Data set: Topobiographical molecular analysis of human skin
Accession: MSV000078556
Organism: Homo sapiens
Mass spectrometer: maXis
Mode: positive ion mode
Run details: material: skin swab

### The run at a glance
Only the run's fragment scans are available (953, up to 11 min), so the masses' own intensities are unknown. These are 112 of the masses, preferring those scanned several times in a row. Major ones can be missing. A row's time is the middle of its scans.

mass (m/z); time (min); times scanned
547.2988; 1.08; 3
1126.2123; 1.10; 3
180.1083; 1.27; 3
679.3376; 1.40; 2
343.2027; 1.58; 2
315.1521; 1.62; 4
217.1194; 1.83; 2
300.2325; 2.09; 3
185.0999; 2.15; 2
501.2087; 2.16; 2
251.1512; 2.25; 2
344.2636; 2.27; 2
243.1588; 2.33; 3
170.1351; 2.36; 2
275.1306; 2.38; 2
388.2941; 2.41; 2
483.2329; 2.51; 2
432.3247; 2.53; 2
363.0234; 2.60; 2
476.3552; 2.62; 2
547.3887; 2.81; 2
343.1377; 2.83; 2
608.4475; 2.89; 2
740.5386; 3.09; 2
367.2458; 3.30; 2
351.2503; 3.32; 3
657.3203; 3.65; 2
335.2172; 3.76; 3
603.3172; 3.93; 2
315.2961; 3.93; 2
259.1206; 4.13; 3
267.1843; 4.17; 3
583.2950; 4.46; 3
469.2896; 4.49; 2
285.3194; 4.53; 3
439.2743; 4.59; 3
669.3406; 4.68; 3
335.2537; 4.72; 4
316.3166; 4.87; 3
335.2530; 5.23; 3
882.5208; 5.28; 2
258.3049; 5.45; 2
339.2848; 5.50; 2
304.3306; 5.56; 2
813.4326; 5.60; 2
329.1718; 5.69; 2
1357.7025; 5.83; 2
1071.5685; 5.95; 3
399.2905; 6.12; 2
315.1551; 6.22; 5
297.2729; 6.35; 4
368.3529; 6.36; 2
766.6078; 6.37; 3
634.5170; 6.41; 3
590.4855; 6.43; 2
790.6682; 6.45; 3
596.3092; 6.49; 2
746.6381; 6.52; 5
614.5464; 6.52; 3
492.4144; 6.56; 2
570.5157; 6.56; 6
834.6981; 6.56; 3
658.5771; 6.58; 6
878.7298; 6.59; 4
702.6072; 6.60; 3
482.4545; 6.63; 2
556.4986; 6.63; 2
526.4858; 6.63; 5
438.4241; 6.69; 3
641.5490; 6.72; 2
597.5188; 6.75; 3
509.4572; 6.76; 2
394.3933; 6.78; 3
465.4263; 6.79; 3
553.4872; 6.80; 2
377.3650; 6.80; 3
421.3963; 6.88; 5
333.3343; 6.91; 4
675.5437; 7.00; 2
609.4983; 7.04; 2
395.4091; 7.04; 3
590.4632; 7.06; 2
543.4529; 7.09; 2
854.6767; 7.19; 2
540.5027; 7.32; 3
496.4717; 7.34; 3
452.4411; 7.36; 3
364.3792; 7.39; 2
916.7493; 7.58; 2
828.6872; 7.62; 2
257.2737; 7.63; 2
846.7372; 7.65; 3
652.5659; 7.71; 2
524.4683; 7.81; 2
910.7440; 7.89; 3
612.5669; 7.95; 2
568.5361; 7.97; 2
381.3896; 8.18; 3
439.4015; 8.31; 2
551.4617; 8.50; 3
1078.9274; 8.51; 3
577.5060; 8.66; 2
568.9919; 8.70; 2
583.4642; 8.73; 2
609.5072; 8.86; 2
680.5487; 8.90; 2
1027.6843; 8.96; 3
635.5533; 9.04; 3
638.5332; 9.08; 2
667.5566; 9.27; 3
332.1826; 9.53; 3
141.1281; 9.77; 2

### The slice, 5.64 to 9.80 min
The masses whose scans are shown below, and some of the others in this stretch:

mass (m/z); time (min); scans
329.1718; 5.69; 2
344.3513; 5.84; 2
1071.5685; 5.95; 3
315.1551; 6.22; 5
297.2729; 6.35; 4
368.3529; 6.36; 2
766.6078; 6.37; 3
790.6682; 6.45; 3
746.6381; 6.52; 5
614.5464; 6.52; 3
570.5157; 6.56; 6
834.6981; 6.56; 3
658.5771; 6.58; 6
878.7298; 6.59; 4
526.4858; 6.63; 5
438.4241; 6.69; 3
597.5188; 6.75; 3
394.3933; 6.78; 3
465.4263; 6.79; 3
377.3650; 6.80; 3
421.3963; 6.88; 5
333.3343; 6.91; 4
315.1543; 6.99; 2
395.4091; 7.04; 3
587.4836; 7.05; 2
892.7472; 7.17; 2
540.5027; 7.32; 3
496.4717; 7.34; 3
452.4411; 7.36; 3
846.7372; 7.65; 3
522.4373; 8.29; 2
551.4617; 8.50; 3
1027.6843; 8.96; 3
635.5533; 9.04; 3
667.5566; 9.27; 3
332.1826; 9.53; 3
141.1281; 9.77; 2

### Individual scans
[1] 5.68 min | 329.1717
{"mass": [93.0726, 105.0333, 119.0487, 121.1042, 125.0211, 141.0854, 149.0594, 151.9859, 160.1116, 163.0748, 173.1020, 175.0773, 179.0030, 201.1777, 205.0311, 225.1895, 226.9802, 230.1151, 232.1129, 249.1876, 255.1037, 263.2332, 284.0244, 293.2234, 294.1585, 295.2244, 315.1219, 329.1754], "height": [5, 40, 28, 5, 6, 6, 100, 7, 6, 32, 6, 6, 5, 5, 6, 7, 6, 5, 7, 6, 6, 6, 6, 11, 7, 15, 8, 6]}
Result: Ion formula probably C20H25O4+. Estimated probability 0.60.
Peak assignments:
105.0333 = C7H5O+
119.0487 = C8H7O+
125.0211 = C6H5O3+
149.0594 = C9H9O2+
163.0748 = C10H11O2+
329.1754 = C20H25O4+ precursor

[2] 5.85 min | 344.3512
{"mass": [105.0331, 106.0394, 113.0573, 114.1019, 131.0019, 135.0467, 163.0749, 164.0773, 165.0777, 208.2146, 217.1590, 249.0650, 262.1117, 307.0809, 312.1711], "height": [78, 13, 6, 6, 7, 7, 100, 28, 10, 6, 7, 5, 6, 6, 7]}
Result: Ion formula probably C21H46NO2+.

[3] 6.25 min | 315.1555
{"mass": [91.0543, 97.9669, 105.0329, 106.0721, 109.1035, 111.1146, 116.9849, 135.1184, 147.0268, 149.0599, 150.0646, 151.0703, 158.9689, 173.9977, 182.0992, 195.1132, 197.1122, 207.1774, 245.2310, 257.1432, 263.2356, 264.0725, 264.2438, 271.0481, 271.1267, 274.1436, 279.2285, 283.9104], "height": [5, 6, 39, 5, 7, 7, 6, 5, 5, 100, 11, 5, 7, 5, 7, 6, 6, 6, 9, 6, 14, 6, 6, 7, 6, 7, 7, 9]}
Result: Ion formula probably C19H23O4+. This scan alone may not settle the call. Estimated probability 0.67.
Peak assignments:
91.0543 = C7H7+
105.0329 = C7H5O+
111.1146 = C8H15+
149.0599 = C9H9O2+

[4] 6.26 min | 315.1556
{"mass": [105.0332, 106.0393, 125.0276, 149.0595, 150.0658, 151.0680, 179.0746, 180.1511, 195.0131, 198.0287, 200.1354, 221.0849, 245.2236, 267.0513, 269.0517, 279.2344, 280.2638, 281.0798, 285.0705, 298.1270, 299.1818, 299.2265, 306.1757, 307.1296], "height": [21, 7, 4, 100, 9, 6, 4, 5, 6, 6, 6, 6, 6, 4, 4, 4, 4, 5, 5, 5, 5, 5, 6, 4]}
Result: Ion formula probably C19H23O4+. This scan alone may not settle the call. Estimated probability 0.67.
Peak assignments:
105.0332 = C7H5O+
149.0595 = C9H9O2+

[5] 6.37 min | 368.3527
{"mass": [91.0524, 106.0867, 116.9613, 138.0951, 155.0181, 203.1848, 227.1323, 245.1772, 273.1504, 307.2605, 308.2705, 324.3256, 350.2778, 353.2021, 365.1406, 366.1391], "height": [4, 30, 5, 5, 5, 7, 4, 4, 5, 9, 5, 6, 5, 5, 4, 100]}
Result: Ion formula probably C23H46NO2+. Another ion of the same compound would help confirm this.

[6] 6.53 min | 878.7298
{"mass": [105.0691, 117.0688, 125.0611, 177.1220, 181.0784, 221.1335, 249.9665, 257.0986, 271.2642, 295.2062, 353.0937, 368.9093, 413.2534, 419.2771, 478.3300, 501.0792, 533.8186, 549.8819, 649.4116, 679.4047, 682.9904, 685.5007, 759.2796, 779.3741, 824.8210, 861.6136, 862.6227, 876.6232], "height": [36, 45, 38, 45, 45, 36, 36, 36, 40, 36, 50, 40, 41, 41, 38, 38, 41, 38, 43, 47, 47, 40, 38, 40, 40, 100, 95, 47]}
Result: Ion formula probably C56H96NO6+. This scan alone may not settle the call.

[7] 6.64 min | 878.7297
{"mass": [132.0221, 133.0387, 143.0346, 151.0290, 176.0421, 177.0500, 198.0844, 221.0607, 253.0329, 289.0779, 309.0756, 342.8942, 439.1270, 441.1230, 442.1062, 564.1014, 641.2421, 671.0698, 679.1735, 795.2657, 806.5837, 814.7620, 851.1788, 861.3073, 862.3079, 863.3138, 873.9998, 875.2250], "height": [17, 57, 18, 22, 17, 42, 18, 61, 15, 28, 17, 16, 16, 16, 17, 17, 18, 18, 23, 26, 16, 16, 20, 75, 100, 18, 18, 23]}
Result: Ion formula probably C56H96NO6+. This scan alone may not settle the call.

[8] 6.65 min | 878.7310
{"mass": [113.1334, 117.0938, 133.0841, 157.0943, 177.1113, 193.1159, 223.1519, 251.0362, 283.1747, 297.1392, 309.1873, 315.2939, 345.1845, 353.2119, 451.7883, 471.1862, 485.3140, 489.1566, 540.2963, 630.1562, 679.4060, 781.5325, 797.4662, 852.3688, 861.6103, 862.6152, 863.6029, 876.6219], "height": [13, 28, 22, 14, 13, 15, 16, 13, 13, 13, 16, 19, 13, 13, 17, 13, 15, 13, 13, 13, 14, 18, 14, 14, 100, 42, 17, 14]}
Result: Ion formula probably C56H96NO6+. This scan alone may not settle the call.

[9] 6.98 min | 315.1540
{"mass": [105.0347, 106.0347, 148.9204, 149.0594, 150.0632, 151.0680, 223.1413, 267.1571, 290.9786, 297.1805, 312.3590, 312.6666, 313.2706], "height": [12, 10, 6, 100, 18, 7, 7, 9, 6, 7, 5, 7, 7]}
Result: Ion formula probably C17H24NaO4+. Estimated probability 0.54.
Ranked candidates for C17H24O4 [M+Na]+:
2-octanoyloxyethyl benzoate, CCCCCCCC(=O)OCCOC(=O)c1ccccc1 0.19
2-(2-ethylhexanoyloxy)ethyl benzoate, CCCCC(CC)C(=O)OCCOC(=O)c1ccccc1 0.05
none of these 0.76
Peak assignments:
105.0347 = C7H5O+
149.0594 = C9H9O2+

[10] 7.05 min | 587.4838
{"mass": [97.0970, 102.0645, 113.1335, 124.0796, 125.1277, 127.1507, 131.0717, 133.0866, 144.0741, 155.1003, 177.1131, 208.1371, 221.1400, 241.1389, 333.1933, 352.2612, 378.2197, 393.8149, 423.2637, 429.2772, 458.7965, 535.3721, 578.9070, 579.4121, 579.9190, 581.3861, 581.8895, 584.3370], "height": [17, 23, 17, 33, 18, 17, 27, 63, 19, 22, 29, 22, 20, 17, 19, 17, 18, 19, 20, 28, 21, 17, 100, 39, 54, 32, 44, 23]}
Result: Ion formula probably C34H67O7+. This scan alone may not settle the call.

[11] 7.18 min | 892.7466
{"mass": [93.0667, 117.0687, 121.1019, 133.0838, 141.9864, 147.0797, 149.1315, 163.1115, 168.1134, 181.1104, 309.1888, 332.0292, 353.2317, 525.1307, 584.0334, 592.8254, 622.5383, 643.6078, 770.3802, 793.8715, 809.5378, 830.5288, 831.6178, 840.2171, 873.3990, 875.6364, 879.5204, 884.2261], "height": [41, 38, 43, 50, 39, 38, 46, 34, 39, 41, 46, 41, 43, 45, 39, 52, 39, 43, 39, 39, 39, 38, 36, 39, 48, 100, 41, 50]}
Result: Ion formula probably C57H98NO6+.

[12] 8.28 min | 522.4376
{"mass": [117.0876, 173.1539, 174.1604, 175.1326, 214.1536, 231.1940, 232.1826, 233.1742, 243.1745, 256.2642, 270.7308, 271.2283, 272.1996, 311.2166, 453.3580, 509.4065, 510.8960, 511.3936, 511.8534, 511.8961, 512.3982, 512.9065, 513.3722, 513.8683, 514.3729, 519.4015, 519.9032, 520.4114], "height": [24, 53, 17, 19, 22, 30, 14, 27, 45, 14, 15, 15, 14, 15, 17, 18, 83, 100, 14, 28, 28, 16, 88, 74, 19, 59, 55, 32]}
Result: Ion formula probably C28H60NO7+. This scan alone may not settle the call. Some main peaks are unassigned, so the spectrum may be mixed.

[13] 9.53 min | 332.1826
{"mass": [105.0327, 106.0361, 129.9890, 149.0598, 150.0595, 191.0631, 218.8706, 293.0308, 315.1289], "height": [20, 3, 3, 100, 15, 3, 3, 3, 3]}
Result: Ion formula probably C19H26NO4+. This scan alone may not settle the call. Estimated probability 0.70.
Peak assignments:
105.0327 = C7H5O+
149.0598 = C9H9O2+

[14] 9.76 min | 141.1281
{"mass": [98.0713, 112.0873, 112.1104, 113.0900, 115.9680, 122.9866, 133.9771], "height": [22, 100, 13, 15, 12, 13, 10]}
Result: Ion formula probably C9H17O+. This scan alone may not settle the call. Estimated probability 0.79.
Ranked candidates for C9H16O [M+H]+:
3-nonen-2-one, CCCCCC=CC(C)=O 0.21
2-Nonenal, CCCCCCC=CC=O 0.04
none of these 0.75

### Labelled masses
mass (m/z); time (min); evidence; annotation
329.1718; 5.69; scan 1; tentatively C20H25O4+
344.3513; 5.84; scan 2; tentatively C21H46NO2+
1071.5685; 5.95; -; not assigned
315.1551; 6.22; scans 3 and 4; tentatively C19H23O4+
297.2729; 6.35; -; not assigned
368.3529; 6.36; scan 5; tentatively C23H46NO2+
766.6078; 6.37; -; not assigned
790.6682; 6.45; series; likely an ethoxylated polymer, in a series with steps of C2H4O
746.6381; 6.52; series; likely an ethoxylated polymer, in a series with steps of C2H4O
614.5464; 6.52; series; likely an ethoxylated polymer, in a series with steps of C2H4O
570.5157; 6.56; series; likely an ethoxylated polymer, in a series with steps of C2H4O
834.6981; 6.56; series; likely an ethoxylated polymer, in a series with steps of C2H4O
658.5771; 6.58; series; likely an ethoxylated polymer, in a series with steps of C2H4O
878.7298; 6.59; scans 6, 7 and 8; tentatively C56H96NO6+, in a PEG-type series, so probably a contaminant
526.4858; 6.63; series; likely an ethoxylated polymer, in a series with steps of C2H4O
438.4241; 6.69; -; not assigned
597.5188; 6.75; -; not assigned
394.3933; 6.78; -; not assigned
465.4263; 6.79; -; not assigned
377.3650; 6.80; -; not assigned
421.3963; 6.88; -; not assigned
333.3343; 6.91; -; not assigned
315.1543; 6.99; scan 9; tentatively C17H24NaO4+
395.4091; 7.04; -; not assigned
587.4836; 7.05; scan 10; tentatively C34H67O7+, in a PEG-type series, so probably a contaminant
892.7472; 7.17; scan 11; tentatively C57H98NO6+
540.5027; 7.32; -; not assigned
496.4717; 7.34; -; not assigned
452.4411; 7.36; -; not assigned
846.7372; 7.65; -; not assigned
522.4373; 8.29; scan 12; tentatively C28H60NO7+ (the spectrum may be mixed)
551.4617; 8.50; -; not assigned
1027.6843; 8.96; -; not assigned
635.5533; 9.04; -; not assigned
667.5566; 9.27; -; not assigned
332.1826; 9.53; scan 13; tentatively C19H26NO4+
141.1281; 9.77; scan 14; tentatively C9H17O+